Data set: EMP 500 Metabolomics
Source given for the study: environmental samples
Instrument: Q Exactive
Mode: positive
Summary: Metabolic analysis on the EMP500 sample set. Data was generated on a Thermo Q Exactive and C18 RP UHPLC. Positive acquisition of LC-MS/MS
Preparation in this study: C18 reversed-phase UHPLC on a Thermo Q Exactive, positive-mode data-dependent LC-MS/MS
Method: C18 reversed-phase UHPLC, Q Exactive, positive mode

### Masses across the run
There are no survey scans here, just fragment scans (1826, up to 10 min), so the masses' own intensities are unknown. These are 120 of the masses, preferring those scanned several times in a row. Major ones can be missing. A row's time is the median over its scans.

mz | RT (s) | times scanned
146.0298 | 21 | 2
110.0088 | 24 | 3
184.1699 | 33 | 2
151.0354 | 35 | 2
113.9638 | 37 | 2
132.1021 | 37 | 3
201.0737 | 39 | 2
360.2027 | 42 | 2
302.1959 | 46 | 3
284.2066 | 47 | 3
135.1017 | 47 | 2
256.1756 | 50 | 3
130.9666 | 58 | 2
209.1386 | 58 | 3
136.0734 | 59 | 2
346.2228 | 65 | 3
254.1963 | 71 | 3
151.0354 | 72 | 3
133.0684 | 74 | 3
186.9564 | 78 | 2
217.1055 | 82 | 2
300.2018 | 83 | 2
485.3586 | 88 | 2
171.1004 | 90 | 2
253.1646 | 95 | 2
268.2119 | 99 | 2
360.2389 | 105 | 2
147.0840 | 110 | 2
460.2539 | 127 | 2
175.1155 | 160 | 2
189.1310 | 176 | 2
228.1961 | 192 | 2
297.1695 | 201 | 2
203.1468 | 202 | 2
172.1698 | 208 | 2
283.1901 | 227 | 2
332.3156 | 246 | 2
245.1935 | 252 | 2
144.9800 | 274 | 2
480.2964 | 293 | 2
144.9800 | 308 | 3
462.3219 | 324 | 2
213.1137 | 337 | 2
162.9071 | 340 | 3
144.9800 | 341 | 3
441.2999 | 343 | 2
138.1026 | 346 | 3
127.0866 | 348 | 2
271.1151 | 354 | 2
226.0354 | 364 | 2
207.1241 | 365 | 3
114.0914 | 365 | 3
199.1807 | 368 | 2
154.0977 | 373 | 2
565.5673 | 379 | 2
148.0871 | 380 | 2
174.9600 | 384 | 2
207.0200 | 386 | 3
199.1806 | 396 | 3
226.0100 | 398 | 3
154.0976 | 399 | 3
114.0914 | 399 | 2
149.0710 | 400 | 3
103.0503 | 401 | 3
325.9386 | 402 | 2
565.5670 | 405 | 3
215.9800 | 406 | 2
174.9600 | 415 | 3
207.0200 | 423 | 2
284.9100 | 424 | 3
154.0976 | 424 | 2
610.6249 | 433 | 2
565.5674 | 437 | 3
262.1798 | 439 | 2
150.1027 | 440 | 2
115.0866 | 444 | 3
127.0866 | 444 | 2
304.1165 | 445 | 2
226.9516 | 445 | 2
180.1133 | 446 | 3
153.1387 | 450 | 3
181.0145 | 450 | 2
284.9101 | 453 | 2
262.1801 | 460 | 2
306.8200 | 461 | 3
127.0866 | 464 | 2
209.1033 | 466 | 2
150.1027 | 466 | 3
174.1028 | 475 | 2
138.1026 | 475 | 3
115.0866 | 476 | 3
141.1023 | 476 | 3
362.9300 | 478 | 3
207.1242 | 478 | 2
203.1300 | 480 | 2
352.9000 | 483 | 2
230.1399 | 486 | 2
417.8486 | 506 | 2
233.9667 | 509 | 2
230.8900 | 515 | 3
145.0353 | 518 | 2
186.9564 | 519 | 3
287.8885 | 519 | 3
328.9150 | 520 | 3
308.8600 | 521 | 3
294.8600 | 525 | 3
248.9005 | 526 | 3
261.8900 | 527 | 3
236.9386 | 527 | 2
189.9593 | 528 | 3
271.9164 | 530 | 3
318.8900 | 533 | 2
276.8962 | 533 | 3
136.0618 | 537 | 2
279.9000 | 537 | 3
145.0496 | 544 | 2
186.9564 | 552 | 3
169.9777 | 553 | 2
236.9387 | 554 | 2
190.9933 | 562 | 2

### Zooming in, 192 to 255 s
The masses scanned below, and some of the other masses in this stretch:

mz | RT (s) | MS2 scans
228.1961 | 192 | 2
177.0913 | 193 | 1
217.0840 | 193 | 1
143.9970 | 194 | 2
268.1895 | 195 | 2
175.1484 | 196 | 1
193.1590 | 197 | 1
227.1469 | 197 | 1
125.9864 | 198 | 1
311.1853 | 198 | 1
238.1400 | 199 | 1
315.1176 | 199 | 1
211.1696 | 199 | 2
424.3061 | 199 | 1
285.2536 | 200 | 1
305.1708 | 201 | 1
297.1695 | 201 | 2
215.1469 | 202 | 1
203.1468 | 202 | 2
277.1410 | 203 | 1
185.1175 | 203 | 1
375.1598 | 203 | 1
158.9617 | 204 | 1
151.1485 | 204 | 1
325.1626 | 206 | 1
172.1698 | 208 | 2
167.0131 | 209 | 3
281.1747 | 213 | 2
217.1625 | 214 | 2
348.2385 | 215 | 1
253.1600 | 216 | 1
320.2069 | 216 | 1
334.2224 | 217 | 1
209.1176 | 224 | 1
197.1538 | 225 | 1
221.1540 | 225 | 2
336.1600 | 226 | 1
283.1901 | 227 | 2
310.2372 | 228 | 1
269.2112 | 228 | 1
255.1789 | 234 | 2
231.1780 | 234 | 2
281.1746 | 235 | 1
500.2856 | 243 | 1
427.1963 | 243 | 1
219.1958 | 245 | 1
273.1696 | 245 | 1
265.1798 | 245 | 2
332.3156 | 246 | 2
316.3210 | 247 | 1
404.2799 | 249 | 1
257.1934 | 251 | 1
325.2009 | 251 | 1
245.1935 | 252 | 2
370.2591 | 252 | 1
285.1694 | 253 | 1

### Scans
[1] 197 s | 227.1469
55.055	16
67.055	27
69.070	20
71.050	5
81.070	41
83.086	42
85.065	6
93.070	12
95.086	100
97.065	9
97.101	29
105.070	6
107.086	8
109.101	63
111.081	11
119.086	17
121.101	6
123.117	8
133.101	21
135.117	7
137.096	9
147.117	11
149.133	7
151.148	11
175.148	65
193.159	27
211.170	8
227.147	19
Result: Ion C13H23OS+, likely [M+H]+ of C13H22OS; structure open. This scan alone may not settle the call. Confidence 0.81.
Peak assignments:
  227.147 = C13H23OS+ (precursor)
  193.159 = C13H21O+ loss of H2S
  175.148 = C13H19+
  151.148 = C11H19+ loss of C2H4OS
  149.133 = C11H17+ loss of C2H6OS
  147.117 = C11H15+
  137.096 = C9H13O+ loss of C4H10S
  135.117 = C10H15+ loss of C3H8OS
  133.101 = C10H13+
  123.117 = C9H15+
  121.101 = C9H13+
  119.086 = C9H11+
  111.081 = C7H11O+
  109.101 = C8H13+
  107.086 = C8H11+
  105.070 = C8H9+
  97.101 = C7H13+
  97.065 = C6H9O+
  95.086 = C7H11+
  93.070 = C7H9+
  85.065 = C5H9O+
  83.086 = C6H11+
  81.070 = C6H9+
  71.050 = C4H7O+
  69.070 = C5H9+
  67.055 = C5H7+
  55.055 = C4H7+

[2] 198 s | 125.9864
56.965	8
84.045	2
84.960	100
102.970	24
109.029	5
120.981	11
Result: Likely calcium adduct ion: CaC3H4NO2+. Confidence 0.65.

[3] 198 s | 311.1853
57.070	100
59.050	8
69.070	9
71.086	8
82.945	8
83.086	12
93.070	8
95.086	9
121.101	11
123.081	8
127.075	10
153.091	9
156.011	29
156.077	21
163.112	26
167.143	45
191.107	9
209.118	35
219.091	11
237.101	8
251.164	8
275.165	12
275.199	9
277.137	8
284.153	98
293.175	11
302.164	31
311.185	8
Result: Ion C17H27O5+, likely [M+H]+ of C17H26O5; structure open. This scan alone may not settle the call. Confidence 0.83.
Peak assignments:
  311.185 = C17H27O5+ (precursor)
  293.175 = C17H25O4+ loss of H2O
  275.165 = C17H23O3+ loss of 2 H2O
  251.164 = C15H23O3+ loss of C2H4O2
  209.118 = C12H17O3+
  191.107 = C12H15O2+
  167.143 = C11H19O+
  163.112 = C11H15O+
  153.091 = C9H13O2+
  127.075 = C7H11O2+
  123.081 = C8H11O+
  121.101 = C9H13+
  95.086 = C7H11+
  93.070 = C7H9+
  83.086 = C6H11+
  71.086 = C5H11+
  69.070 = C5H9+
  59.050 = C3H7O+
  57.070 = C4H9+

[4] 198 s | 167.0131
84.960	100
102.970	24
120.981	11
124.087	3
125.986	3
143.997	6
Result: Reads as inorganic or metal-containing ion. Confidence 0.80.

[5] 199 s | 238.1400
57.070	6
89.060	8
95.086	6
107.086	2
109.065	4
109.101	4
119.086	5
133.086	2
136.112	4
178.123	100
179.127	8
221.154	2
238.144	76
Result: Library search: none. No formula scored well. By mass alone: 95.086 C7H11+, 89.060 C4H9O2+, 57.070 C4H9+.

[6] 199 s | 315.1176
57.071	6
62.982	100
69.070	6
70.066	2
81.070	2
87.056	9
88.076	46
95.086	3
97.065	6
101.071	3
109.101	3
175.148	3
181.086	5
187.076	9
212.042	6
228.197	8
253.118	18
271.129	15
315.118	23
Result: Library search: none. No formula scored well. Neutral losses: CO2 to 271.129. By mass alone: 88.076 C4H10NO+, 87.056 C3H7N2O+, 69.070 C5H9+, 57.071 C4H9+.

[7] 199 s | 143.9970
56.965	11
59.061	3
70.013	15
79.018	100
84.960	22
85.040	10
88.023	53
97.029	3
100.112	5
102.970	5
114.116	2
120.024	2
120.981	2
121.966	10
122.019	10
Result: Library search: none. No formula scored well. By mass alone: 79.018 C5H3O+.

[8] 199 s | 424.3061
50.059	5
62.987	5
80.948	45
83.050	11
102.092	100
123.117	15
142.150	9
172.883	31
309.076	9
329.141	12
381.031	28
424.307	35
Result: Composition C24H42NO5+; not identified further. This scan alone may not settle the call. Confidence 0.93.
Peak assignments:
  424.307 = C24H42NO5+ (precursor)
  123.117 = C9H15+
  83.050 = C5H7O+

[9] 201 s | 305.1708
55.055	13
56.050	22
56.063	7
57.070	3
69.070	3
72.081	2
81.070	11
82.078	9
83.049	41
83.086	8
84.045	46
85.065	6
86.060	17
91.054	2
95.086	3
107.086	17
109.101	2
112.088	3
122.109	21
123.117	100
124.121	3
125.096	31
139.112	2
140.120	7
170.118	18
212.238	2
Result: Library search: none. Ranked ion formulas (unconfirmed): C13H25N2O6+, score 0.44. By mass alone: 123.117 C9H15+, 107.086 C8H11+, 86.060 C4H8NO+, 84.045 C4H6NO+, 83.086 C6H11+, 81.070 C6H9+, 56.050 C3H6N+, 55.055 C4H7+.

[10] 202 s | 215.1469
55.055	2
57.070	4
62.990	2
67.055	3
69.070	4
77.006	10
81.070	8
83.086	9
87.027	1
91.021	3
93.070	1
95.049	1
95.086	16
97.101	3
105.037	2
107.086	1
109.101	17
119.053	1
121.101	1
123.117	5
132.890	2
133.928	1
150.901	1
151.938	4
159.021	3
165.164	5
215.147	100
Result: Best ion formula, uncertain: C12H23OS+. Confidence 0.65.
Peak assignments:
  215.147 = C12H23OS+ (precursor)
  165.164 = C12H21+ loss of H2OS
  123.117 = C9H15+ loss of C3H8OS
  109.101 = C8H13+
  107.086 = C8H11+
  105.037 = C4H9OS+
  97.101 = C7H13+
  95.086 = C7H11+
  93.070 = C7H9+
  91.021 = C3H7OS+
  83.086 = C6H11+
  81.070 = C6H9+
  77.006 = C2H5OS+
  69.070 = C5H9+
  67.055 = C5H7+
  62.990 = CH3OS+
  57.070 = C4H9+
  55.055 = C4H7+

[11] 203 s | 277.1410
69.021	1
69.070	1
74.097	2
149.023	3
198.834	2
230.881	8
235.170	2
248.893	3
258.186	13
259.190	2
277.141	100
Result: Best ion formula, uncertain: C14H22NaO4+. This scan alone may not settle the call.

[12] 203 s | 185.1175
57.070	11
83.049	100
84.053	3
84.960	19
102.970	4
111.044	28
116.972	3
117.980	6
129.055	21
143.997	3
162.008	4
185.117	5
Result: Ion C10H17O3+, likely [M+H]+ of C10H16O3; structure open. Confidence 0.75.
Peak assignments:
  185.117 = C10H17O3+ (precursor)
  129.055 = C6H9O3+ loss of C4H8
  111.044 = C6H7O2+ loss of C4H10O
  83.049 = C5H7O+
  57.070 = C4H9+

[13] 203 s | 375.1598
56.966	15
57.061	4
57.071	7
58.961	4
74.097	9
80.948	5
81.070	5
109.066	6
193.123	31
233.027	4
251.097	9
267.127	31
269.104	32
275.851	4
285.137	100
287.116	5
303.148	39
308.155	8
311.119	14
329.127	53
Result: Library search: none. No formula scored well. By mass alone: 109.066 C7H9O+, 81.070 C6H9+, 74.097 C4H12N+, 57.071 C4H9+.

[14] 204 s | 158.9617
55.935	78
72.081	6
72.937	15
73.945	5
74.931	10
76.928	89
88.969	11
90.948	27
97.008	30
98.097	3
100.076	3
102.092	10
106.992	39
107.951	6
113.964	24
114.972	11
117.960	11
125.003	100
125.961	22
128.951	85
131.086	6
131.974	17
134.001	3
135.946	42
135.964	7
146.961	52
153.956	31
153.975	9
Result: Reads as salt cluster ion. Confidence 0.80.

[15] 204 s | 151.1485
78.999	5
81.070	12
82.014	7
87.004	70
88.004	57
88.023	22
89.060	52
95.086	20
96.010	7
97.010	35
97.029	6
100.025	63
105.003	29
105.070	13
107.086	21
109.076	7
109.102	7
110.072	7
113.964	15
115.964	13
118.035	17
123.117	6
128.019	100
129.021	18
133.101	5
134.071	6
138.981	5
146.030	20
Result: Composition C11H19+; not identified further. This scan alone may not settle the call. Some main peaks are unassigned, so the spectrum may be mixed.

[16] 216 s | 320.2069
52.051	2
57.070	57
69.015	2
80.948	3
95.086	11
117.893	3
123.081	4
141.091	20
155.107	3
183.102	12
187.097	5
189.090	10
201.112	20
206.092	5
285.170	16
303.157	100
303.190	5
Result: Ion C15H30NO6+, likely [M+NH4]+ of C15H26O6; structure open. Confidence 0.97.
Peak assignments:
  285.170 = C15H25O5+ loss of H2O + NH3
  201.112 = C10H17O4+
  187.097 = C9H15O4+
  141.091 = C8H13O2+
  123.081 = C8H11O+
  95.086 = C7H11+
  57.070 = C4H9+

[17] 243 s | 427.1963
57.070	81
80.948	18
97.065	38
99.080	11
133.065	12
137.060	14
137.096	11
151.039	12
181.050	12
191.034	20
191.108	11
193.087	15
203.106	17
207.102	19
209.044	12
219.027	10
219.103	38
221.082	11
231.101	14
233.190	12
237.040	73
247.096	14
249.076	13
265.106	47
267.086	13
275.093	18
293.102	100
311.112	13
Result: Ion C21H31O9+, likely [M+H]+ of C21H30O9; structure open. Confidence 0.83.
Peak assignments:
  311.112 = C15H19O7+
  293.102 = C15H17O6+
  267.086 = C13H15O6+
  265.106 = C14H17O5+
  249.076 = C13H13O5+
  247.096 = C14H15O4+
  237.040 = C11H9O6+
  233.190 = C16H25O+
  231.101 = C14H15O3+
  221.082 = C12H13O4+
  219.103 = C13H15O3+
  209.044 = C10H9O5+
  207.102 = C12H15O3+
  203.106 = C13H15O2+
  193.087 = C11H13O3+
  191.108 = C12H15O2+
  191.034 = C10H7O4+
  181.050 = C9H9O4+
  151.039 = C8H7O3+
  137.096 = C9H13O+
  137.060 = C8H9O2+
  133.065 = C9H9O+
  99.080 = C6H11O+
  97.065 = C6H9O+
  57.070 = C4H9+

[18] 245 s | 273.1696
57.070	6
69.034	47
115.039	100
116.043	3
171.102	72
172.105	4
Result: [M+H]+ of C14H24O5; best candidate, uncertain: dibutyl oxolane-2,5-dicarboxylate, CCCCOC(=O)C1CCC(C(=O)OCCCC)O1. Confidence 0.55.
Peak assignments:
  171.102 = C9H15O3+
  115.039 = C5H7O3+
  69.034 = C4H5O+
  57.070 = C4H9+
Structure candidates for C14H24O5 [M+H]+, most likely first:
  dibutyl oxolane-2,5-dicarboxylate, CCCCOC(=O)C1CCC(C(=O)OCCCC)O1: 55%
  bis(2-methylpropyl) oxolane-2,5-dicarboxylate, CC(C)COC(=O)C1CCC(C(=O)OCC(C)C)O1: 6%
  none of these: 39%

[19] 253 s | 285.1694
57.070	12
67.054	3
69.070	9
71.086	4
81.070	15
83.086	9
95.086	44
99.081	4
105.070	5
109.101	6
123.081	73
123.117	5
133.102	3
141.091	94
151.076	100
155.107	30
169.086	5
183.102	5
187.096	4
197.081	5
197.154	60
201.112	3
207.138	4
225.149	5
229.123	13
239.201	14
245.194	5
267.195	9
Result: Ion C15H25O5+, likely [M+H]+ of C15H24O5; structure open. Confidence 0.83.
Peak assignments:
  225.149 = C13H21O3+ loss of C2H4O2
  197.154 = C12H21O2+ loss of C3H4O3
  197.081 = C10H13O4+ loss of C5H12O
  187.096 = C9H15O4+ loss of C6H10O
  183.102 = C10H15O3+
  169.086 = C9H13O3+
  155.107 = C9H15O2+
  151.076 = C9H11O2+
  141.091 = C8H13O2+
  123.117 = C9H15+
  123.081 = C8H11O+
  109.101 = C8H13+
  105.070 = C8H9+
  95.086 = C7H11+
  83.086 = C6H11+
  81.070 = C6H9+
  71.086 = C5H11+
  69.070 = C5H9+
  57.070 = C4H9+

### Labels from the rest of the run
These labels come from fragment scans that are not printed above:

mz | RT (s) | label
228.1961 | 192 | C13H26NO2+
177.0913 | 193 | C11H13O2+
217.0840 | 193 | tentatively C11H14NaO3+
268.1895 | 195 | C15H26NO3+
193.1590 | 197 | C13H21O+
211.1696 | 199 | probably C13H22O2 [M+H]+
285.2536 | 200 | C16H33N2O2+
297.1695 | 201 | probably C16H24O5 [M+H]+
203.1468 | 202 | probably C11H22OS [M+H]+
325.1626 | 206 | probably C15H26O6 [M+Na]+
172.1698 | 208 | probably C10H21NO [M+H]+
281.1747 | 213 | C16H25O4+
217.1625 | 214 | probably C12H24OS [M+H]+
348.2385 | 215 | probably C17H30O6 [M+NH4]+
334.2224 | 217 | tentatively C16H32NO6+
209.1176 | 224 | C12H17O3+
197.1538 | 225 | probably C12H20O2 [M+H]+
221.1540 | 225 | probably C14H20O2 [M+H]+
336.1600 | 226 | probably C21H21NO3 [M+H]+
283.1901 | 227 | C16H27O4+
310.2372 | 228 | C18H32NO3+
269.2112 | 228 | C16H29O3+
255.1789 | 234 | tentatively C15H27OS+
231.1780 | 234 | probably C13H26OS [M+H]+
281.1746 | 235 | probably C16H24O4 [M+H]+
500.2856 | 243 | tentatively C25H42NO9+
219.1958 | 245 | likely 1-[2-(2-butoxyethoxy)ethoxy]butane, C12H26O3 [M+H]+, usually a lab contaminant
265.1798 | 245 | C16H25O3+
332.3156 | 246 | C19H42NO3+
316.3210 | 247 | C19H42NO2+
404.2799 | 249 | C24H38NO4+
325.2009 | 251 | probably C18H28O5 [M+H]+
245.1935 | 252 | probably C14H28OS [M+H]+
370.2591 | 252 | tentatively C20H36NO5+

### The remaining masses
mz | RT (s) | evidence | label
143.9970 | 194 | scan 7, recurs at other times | unknown (perhaps background, or a peak's tail)
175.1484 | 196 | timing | probably [M+H-2H2O]+ of the molecule that gives 211.1696 (C13H22O2)
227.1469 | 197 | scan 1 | probably C13H22OS [M+H]+
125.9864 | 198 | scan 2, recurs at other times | probably a calcium adduct ion (perhaps background, or a peak's tail)
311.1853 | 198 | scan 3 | probably C17H26O5 [M+H]+
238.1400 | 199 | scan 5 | unknown
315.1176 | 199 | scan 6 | unknown
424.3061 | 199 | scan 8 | probably C24H42NO5+
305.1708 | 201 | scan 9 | unknown
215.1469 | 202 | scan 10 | tentatively C12H23OS+
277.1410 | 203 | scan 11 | tentatively C14H22NaO4+
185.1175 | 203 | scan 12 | probably C10H16O3 [M+H]+
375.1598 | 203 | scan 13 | unknown
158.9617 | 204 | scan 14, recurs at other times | probably a salt cluster ion (perhaps background, or a peak's tail)
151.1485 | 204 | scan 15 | probably C11H19+ (the spectrum may be mixed)
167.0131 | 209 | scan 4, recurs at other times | probably an inorganic or metal-containing ion (perhaps background, or a peak's tail)
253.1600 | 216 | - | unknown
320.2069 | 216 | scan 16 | probably C15H26O6 [M+NH4]+
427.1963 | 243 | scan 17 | probably C21H30O9 [M+H]+
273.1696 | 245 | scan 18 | tentatively dibutyl oxolane-2,5-dicarboxylate, C14H24O5 [M+H]+
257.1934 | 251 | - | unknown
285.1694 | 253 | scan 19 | probably C15H24O5 [M+H]+

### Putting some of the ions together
- At 199 s, 2 masses probably come from one molecule, C13H22O2: 211.1696 [M+H]+ and 175.1484 [M+H-2H2O]+.